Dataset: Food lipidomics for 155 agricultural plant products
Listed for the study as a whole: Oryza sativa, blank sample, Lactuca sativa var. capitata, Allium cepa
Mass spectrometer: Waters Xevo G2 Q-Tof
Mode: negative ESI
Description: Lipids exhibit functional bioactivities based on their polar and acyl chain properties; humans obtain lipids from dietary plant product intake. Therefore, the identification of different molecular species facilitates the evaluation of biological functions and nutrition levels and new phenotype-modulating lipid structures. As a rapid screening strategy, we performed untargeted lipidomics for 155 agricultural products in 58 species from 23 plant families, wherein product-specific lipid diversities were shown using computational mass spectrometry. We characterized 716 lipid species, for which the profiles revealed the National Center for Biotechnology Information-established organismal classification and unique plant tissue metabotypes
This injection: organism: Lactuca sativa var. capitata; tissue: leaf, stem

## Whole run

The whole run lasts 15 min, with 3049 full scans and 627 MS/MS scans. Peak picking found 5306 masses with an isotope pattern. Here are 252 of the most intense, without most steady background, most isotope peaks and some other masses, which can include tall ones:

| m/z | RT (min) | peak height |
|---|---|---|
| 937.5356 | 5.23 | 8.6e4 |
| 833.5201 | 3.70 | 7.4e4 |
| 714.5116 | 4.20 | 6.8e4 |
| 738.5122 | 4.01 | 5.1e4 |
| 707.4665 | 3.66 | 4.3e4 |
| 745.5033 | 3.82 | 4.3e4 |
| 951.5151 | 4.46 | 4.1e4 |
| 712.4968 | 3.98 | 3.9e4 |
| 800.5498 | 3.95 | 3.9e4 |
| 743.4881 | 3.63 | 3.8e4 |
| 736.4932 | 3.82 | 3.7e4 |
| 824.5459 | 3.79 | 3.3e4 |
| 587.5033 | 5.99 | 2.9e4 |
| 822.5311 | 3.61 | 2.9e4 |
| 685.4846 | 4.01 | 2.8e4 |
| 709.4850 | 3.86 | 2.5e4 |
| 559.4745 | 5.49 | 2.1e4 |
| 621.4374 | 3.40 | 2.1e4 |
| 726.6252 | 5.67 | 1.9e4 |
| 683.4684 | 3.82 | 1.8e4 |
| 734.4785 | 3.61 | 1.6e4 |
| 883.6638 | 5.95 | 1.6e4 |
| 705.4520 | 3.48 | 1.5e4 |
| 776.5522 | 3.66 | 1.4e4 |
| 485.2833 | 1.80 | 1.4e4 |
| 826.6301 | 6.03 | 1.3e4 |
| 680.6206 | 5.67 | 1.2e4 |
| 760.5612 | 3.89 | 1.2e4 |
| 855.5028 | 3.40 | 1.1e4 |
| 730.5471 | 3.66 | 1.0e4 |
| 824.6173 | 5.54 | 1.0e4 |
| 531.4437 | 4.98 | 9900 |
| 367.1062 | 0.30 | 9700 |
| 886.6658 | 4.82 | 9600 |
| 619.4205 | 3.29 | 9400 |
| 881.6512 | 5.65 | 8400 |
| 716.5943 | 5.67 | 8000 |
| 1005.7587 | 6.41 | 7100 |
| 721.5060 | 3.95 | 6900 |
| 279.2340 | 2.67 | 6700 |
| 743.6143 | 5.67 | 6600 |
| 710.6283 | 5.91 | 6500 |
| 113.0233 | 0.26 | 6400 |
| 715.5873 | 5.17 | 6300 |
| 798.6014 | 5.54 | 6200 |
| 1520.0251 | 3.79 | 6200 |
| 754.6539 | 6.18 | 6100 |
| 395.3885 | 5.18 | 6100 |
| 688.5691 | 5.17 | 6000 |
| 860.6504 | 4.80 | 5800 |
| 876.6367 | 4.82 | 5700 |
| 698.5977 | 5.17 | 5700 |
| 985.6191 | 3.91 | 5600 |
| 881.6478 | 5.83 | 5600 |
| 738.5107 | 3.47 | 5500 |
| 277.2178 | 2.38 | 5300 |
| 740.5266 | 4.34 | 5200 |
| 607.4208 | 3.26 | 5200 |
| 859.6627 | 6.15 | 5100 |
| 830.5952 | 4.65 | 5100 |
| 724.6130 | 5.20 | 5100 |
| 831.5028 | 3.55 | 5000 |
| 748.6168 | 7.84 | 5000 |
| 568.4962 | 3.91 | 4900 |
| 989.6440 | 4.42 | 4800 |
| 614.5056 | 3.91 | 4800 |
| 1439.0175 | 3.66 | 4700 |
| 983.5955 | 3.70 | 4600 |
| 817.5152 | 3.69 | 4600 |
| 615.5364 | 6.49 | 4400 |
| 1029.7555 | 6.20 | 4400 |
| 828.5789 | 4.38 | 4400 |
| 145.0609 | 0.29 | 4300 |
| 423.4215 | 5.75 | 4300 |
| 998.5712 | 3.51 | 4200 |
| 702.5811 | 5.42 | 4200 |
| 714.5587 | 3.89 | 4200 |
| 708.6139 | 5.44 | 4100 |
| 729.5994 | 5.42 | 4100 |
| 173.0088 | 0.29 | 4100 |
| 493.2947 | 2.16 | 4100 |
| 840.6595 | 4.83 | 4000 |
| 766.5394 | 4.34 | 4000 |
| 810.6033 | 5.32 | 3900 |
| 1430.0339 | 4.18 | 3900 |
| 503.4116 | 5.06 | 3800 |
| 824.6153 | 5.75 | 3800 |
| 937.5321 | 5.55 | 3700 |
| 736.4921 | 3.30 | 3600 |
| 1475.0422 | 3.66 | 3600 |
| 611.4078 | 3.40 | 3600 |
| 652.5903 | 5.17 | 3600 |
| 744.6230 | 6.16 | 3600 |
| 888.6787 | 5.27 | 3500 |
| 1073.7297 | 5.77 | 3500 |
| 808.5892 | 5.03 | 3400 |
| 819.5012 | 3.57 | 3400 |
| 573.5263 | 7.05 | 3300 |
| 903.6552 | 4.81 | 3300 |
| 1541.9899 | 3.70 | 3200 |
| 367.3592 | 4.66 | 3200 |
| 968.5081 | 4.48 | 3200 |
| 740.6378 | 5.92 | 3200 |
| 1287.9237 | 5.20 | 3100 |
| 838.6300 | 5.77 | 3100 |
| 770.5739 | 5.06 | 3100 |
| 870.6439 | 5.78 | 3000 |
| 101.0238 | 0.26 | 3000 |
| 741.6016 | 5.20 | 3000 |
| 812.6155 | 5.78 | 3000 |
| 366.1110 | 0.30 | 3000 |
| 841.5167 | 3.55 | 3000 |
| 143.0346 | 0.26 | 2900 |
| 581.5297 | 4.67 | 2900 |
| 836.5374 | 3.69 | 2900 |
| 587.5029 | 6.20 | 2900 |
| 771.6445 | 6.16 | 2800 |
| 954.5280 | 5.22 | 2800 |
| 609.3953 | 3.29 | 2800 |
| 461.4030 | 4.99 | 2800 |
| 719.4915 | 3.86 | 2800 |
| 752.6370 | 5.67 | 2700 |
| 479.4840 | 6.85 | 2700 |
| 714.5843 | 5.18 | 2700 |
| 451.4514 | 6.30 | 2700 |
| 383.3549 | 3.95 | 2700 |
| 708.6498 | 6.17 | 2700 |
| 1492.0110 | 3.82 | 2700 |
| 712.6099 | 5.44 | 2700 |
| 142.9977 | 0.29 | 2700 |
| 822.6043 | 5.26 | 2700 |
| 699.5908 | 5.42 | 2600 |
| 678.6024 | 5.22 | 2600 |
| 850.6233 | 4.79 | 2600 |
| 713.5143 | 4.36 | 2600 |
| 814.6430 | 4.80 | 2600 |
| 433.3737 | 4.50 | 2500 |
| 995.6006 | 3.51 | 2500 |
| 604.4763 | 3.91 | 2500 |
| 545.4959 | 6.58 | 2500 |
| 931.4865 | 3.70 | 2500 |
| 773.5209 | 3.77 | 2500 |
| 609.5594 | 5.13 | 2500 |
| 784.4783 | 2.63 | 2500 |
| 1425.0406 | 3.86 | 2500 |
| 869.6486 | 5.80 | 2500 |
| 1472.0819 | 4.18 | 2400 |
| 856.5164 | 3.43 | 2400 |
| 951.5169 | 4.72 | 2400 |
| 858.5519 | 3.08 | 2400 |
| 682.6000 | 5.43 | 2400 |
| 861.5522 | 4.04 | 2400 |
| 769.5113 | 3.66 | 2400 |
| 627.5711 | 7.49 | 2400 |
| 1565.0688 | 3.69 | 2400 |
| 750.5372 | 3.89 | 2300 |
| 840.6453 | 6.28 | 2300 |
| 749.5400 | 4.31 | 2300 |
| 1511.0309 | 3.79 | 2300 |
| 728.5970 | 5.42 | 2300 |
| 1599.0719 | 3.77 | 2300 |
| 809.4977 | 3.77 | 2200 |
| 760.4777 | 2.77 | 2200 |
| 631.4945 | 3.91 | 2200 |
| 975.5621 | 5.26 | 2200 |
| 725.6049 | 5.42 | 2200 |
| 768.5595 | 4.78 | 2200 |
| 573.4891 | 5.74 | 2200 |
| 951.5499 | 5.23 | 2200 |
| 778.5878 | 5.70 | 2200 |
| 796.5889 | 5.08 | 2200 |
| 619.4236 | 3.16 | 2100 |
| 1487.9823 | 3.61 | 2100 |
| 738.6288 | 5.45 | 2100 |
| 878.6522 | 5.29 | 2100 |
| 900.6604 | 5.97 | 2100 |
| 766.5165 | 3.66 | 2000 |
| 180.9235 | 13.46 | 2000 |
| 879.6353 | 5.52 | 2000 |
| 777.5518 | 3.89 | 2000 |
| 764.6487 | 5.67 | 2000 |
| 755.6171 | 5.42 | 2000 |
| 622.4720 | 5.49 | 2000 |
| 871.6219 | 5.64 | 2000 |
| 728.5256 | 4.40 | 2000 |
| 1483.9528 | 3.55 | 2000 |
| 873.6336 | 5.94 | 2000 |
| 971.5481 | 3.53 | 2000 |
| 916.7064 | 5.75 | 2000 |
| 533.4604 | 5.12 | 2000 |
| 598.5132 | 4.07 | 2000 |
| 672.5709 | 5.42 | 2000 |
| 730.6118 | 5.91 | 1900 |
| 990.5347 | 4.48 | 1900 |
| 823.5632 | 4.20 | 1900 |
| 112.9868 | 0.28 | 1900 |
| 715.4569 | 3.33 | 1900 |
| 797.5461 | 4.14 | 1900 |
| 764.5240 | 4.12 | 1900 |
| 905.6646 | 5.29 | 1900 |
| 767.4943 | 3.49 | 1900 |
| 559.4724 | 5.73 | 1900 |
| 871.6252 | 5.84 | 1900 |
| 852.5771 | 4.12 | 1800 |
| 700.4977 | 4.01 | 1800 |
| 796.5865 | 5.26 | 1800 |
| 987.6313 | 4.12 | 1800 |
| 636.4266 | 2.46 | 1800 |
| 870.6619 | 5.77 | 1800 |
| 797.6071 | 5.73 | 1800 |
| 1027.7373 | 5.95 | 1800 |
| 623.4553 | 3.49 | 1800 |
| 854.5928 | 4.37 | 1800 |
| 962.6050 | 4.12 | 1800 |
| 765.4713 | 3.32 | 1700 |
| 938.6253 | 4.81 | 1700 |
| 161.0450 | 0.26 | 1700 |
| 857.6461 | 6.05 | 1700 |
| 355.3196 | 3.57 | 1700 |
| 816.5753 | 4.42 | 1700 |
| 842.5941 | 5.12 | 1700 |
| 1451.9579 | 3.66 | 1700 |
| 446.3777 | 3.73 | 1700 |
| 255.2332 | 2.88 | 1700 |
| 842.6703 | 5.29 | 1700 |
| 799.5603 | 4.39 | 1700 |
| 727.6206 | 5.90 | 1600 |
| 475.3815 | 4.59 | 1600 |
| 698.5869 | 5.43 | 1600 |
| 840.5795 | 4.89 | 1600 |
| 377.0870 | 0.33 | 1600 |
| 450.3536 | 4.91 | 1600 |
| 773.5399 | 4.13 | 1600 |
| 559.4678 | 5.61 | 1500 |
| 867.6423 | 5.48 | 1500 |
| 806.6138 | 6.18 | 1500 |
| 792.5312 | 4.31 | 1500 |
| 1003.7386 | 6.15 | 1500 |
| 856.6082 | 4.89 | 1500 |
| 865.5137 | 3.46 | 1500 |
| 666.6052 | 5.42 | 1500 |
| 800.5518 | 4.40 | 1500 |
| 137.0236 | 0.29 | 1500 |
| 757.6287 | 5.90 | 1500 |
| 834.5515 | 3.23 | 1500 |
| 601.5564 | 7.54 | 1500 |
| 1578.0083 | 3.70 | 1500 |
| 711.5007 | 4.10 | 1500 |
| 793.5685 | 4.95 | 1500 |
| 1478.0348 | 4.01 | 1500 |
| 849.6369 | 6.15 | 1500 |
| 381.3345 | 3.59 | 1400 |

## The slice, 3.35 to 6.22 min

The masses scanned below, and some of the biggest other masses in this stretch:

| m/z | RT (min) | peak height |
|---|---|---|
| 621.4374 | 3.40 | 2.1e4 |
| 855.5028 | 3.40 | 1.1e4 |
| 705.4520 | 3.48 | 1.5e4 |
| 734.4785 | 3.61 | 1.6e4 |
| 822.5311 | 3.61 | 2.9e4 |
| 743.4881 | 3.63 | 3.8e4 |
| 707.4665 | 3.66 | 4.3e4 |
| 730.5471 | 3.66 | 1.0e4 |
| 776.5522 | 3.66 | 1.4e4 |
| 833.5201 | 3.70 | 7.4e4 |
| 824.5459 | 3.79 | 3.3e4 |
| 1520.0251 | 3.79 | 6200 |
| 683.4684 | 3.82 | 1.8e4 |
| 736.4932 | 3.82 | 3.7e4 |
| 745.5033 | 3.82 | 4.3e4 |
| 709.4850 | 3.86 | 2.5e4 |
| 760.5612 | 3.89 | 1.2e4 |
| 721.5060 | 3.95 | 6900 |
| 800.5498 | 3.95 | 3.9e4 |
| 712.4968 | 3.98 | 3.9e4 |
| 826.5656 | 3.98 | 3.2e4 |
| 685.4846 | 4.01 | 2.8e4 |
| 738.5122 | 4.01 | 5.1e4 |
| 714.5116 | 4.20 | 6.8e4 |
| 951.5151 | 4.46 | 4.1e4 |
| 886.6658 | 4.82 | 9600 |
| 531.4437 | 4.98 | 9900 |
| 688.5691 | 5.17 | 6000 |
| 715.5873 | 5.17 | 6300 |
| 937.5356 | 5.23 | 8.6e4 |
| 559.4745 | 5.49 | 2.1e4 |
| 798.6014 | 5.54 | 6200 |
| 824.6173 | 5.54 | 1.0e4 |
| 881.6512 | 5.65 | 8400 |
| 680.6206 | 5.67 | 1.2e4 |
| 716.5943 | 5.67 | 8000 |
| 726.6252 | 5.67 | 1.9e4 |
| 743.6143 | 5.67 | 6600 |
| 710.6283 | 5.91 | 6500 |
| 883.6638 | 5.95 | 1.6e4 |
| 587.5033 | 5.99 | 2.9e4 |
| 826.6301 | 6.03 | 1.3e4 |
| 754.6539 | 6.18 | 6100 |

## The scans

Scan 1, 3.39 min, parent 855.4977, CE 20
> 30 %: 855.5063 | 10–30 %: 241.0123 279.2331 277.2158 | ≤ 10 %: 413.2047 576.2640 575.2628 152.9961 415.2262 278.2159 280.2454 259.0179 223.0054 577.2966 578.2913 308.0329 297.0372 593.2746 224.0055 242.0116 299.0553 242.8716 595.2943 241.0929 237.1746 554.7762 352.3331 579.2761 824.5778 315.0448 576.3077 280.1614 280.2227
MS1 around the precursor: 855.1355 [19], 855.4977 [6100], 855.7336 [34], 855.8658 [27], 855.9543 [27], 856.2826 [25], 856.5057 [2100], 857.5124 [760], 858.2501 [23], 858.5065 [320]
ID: Likely formula C45H77O13P ([M-H]-, ion C45H76O13P-). Estimated probability 0.95. Likely class: Glycerophospholipids.
Peaks:
  855.5063 precursor
  593.2746 C27H46O12P-
  575.2628 C27H44O11P-
  277.2158 C18H29O2-
  152.9961 C3H6O5P-

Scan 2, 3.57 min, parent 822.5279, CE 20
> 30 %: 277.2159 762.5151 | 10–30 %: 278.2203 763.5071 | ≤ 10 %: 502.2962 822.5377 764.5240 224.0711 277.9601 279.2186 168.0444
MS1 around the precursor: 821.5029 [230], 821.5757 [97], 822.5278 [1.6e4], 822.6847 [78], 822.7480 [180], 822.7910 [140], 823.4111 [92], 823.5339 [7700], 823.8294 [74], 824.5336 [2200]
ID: Fragments are those of a phosphatidylcholine. Mass fits PC 18:3_18:3, C44H76NO8P, as [M+HCOO]-. Chain lengths come from the fragments; sn-positions and double-bond positions are open.
Peaks:
  822.5377 precursor
  277.2159 C18H29O2-

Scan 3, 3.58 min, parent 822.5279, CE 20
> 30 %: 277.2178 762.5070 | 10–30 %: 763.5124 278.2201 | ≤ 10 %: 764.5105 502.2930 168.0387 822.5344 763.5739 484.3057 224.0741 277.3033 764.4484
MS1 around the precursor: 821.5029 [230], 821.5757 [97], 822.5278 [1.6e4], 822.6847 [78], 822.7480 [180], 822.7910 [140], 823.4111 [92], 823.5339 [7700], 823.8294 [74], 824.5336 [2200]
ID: The fragments point to phosphatidylcholine: PC 18:3_18:3, C44H76NO8P, [M+HCOO]-.
Peaks:
  822.5344 precursor
  762.5070 C43H73NO8P- loss of C2H4O2
  277.2178 C18H29O2-

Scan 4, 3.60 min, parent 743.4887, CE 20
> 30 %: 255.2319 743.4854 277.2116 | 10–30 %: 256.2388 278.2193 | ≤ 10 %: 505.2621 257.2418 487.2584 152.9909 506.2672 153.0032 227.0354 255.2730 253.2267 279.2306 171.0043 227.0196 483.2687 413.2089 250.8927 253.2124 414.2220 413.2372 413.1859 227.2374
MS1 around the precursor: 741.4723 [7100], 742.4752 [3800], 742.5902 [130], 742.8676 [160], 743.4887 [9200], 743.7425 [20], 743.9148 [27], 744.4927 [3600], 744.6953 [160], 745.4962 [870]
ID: Likely formula C40H73O10P ([M-H]-, ion C40H72O10P-). Estimated probability 0.95. Likely class: Glycerophospholipids.
Peaks:
  743.4854 precursor
  505.2621 C24H42O9P-
  255.2319 C16H31O2-

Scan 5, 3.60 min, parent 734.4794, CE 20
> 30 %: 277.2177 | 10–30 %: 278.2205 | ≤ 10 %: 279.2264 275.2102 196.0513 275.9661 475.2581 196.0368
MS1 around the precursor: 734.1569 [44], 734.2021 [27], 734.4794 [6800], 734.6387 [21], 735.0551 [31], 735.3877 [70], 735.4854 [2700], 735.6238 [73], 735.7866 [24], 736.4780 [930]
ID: PE 18:3_18:3, C41H70NO8P, [M-H]-; phosphatidylethanolamine by its class-specific fragments.
Peaks:
  277.2177 C18H29O2-

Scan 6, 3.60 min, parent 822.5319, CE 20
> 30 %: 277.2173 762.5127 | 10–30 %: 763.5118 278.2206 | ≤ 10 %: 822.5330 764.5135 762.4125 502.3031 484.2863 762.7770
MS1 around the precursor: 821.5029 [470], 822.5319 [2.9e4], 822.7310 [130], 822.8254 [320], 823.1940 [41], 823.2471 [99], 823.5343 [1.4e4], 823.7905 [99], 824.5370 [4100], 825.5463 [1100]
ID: The fragments point to phosphatidylcholine: PC 18:3_18:3, C44H76NO8P, [M+HCOO]-. Double-bond positions are not determined.
Peaks:
  822.5330 precursor
  277.2173 C18H29O2-

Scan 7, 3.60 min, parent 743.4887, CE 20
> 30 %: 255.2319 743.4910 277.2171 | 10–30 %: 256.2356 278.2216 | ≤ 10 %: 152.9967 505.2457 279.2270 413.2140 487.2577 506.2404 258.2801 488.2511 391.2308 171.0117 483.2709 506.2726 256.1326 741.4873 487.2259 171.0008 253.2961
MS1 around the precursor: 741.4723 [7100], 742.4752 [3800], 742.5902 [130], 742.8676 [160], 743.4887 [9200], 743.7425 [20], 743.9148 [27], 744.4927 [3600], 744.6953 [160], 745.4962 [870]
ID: PG 16:0_18:3, C40H73O10P, [M-H]-; phosphatidylglycerol (or its isomer BMP) by its class-specific fragments. Chain lengths come from the fragments; sn-positions and double-bond positions are open.
Peaks:
  277.2171 C18H29O2-
  255.2319 C16H31O2-
  152.9967 C3H6O5P-

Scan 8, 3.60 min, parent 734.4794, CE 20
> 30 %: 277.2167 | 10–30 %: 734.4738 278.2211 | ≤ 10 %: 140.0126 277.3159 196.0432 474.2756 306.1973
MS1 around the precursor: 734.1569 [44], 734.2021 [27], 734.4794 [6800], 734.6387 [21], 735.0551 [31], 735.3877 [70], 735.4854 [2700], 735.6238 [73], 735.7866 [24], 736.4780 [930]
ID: PE 18:3_18:3, C41H70NO8P, [M-H]-; phosphatidylethanolamine by its class-specific fragments.
Peaks:
  734.4738 precursor
  277.2167 C18H29O2-

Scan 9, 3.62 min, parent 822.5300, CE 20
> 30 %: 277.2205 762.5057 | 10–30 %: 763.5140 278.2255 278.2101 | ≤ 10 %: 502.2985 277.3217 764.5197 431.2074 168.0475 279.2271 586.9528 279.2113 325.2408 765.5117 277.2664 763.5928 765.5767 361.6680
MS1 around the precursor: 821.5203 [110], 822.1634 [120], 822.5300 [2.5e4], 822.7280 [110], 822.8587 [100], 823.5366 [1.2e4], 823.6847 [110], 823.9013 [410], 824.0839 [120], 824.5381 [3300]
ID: The fragments point to phosphatidylcholine: PC 18:3_18:3, C44H76NO8P, [M+HCOO]-.
Peaks:
  762.5057 C43H73NO8P- loss of C2H4O2
  278.2101 C17H28NO2-

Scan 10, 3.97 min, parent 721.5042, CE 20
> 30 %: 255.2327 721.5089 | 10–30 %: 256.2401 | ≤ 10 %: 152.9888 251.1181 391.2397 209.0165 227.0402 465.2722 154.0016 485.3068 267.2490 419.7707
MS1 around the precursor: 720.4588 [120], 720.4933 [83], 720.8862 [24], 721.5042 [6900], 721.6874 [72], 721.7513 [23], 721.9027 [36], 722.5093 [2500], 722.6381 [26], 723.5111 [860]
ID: Ion formula probably C38H74O10P-.
Peaks:
  721.5089 precursor
  255.2327 C16H31O2-

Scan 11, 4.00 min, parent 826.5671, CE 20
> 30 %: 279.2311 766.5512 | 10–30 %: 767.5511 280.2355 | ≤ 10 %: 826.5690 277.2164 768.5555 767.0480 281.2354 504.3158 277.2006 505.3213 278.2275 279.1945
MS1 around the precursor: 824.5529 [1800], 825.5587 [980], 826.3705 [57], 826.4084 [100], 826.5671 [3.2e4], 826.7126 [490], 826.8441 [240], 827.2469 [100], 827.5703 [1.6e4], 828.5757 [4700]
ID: Tentatively the lipid PC 36:4 (C44H80NO8P, [M+HCOO]-). Estimated probability 0.51.
Peaks:
  826.5690 precursor
  767.5511 C44H80O8P- loss of CHNO2

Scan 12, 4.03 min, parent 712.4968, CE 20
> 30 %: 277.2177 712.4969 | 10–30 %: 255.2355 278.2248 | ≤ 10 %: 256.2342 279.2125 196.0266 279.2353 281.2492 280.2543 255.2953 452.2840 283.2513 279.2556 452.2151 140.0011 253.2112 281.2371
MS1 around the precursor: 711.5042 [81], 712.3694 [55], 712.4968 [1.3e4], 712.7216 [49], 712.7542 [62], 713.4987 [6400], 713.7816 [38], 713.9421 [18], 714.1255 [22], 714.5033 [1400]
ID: Likely formula C39H72NO8P ([M-H]-, ion C39H71NO8P-). Estimated probability 0.91. Likely class: Glycerophospholipids.
Peaks:
  712.4969 precursor
  279.2125 C21H27-
  277.2177 C18H29O2-
  255.2355 C16H31O2-
  196.0266 C8H6NO5-

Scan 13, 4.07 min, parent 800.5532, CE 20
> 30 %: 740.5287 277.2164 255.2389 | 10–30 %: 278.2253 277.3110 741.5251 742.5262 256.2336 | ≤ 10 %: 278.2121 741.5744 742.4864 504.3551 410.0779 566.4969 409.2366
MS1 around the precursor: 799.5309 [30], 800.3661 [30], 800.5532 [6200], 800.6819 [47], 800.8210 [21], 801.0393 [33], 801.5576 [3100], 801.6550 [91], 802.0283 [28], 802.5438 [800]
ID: Composition C43H79NO10P-; not identified further.

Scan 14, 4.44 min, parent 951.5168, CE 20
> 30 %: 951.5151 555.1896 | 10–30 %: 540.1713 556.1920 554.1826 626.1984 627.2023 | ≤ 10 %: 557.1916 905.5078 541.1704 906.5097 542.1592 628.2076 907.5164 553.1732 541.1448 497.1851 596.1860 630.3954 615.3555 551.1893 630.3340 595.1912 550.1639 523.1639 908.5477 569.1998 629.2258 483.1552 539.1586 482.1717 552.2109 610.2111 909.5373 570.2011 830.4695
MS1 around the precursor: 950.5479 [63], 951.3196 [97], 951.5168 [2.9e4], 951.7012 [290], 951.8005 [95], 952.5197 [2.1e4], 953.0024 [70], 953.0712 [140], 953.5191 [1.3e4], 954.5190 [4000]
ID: Precursor loses CO2 to 907.5164, CH2O2 to 905.5078.

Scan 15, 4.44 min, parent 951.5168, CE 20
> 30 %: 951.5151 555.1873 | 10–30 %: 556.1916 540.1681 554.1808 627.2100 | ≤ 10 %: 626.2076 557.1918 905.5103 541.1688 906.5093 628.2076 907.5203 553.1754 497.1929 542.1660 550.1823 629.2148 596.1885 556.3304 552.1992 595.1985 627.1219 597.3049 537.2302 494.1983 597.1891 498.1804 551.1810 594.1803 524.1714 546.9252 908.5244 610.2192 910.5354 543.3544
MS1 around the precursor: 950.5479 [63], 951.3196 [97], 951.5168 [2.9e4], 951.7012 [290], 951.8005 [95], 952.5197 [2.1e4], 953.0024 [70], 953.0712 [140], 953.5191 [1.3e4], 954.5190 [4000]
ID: Precursor loses CO2 to 907.5203, CH2O2 to 905.5103.

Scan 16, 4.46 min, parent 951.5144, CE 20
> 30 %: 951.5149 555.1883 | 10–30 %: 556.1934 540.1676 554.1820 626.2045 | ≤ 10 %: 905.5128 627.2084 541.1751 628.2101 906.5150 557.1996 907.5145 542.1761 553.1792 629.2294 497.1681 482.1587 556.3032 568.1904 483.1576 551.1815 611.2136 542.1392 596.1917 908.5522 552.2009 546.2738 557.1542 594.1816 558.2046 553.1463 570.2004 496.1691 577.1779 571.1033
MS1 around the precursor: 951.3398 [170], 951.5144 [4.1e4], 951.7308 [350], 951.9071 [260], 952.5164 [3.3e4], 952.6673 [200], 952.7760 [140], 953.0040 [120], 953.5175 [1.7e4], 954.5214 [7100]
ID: Precursor loses CO2 to 907.5145, CH2O2 to 905.5128.

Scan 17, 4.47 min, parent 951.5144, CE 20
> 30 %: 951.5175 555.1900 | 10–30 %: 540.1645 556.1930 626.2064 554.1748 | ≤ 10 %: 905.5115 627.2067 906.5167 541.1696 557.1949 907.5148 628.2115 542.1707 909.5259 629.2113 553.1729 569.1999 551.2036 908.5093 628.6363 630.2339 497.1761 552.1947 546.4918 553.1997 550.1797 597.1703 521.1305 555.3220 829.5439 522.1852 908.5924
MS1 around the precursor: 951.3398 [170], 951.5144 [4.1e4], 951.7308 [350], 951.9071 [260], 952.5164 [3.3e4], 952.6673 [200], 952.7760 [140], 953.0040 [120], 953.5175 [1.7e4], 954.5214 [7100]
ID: Precursor loses CO2 to 907.5148, CH2O2 to 905.5115.

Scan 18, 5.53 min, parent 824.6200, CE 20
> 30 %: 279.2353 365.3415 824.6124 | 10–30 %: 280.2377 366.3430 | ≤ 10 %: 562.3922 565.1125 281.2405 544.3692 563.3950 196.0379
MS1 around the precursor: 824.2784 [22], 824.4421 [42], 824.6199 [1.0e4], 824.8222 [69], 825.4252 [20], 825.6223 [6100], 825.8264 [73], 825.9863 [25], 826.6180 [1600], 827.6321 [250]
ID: Level 3: PE 18:2_24:1 | C47H88NO8P | [M-H]-.
Peaks:
  824.6124 precursor
  562.3922 C29H57NO7P-
  365.3415 C24H45O2-

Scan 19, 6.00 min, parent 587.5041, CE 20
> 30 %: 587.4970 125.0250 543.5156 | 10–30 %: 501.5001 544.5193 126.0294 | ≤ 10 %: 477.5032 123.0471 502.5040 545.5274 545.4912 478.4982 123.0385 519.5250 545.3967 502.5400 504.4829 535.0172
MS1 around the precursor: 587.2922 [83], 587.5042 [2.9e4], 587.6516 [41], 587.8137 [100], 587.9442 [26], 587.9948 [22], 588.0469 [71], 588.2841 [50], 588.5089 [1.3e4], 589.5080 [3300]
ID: Likely formula C38H68O4 ([M-H]-, ion C38H67O4-). Estimated probability 0.98.
Structure candidates for C38H68O4 [M-H]-, most likely first:
  CCCCCCCCCCCCCCCCCCCCCCCCCCCCCCCC(=O)c1c(O)cc(O)cc1O (in silico) (0.10)
  none of these (0.90)
Peaks:
  587.4970 precursor
  543.5156 C37H67O2- loss of CO2
  501.5001 C35H65O- loss of C3H2O3
  125.0250 C6H5O3-

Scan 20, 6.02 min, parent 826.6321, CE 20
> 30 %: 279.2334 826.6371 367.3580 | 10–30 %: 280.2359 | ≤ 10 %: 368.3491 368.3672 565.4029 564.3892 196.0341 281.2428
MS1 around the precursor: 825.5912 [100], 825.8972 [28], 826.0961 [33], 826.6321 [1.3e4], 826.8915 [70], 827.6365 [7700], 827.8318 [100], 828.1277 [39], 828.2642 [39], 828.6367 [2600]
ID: Composition C47H89NO8P-; not identified further. Estimated probability 1.00. Likely class: Glycerophospholipids.
Peaks:
  826.6371 precursor
  565.4029 C33H58O5P-
  368.3491 C23H46NO2-
  367.3580 C24H47O2-

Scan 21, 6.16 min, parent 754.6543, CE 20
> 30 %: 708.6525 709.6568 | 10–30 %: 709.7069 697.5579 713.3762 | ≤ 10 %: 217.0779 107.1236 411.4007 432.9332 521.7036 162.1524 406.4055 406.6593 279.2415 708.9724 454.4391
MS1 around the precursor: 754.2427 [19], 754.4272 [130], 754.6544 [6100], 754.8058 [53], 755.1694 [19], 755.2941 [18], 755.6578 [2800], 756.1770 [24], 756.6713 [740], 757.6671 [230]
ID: Composition C45H88NO7-; not identified further. Estimated probability 1.00. Likely class: Sphingolipids.
Peaks:
  708.6525 C44H86NO5- loss of CH2O2
  411.4007 C30H51-
  406.4055 C27H52NO-

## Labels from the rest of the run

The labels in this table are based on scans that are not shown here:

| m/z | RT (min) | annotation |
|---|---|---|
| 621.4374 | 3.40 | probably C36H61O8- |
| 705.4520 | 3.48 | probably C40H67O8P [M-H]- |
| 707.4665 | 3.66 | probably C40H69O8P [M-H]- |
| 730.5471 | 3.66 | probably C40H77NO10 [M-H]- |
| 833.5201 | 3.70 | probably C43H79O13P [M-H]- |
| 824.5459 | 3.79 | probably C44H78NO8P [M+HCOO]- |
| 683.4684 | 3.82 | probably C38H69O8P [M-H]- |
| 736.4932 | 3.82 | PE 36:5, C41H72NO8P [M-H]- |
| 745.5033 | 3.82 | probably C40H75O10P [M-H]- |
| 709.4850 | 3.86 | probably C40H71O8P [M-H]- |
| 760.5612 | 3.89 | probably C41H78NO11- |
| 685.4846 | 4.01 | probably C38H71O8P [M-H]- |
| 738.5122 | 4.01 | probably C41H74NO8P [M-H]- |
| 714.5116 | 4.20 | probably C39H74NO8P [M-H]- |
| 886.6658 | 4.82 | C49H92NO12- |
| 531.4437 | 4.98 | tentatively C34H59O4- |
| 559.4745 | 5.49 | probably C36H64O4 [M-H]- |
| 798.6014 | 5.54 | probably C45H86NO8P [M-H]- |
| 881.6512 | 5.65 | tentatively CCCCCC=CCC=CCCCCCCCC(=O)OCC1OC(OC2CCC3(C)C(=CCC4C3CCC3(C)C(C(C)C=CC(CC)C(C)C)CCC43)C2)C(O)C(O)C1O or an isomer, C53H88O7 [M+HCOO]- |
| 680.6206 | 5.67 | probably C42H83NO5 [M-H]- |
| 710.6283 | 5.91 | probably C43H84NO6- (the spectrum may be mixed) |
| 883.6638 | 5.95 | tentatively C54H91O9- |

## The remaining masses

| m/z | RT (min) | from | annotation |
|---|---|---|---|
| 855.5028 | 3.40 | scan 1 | probably C45H77O13P [M-H]- |
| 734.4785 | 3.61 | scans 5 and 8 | PE 18:3_18:3, C41H70NO8P [M-H]- |
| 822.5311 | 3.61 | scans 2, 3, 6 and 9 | PC 18:3_18:3, C44H76NO8P [M+HCOO]- |
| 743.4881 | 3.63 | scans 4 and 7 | PG 16:0_18:3 or its isomer BMP, C40H73O10P [M-H]- |
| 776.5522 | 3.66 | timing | probably [M+HCOO]- of the molecule that gives 730.5471 (C40H77NO10) |
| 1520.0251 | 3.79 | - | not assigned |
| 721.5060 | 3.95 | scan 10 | tentatively C38H74O10P- |
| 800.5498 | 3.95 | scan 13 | probably C43H79NO10P- |
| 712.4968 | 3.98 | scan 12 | probably C39H72NO8P [M-H]- |
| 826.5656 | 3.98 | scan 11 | tentatively PC 36:4, C44H80NO8P [M+HCOO]- |
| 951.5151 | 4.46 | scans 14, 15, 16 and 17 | not assigned |
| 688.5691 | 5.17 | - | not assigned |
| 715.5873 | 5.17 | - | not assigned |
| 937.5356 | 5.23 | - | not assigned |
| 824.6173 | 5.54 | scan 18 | PE 18:2_24:1, C47H88NO8P [M-H]- |
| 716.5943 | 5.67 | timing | probably [M+Cl]- of the molecule that gives 680.6206 (C42H83NO5) |
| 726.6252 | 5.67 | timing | probably [M+HCOO]- of the molecule that gives 680.6206 (C42H83NO5) |
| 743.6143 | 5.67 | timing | probably [M+NO3]- of the molecule that gives 680.6206 (C42H83NO5) |
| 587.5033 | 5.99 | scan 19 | probably C38H68O4 [M-H]- |
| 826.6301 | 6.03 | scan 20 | C47H89NO8P- |
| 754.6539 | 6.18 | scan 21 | C45H88NO7- |

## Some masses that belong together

- At 3.66 min, 2 masses probably come from one molecule, C40H77NO10: 730.5471 [M-H]- and 776.5522 [M+HCOO]-.
- At 5.67 min, 4 masses probably come from one molecule, C42H83NO5: 680.6206 [M-H]-, 726.6252 [M+HCOO]-, 716.5943 [M+Cl]- and 743.6143 [M+NO3]-.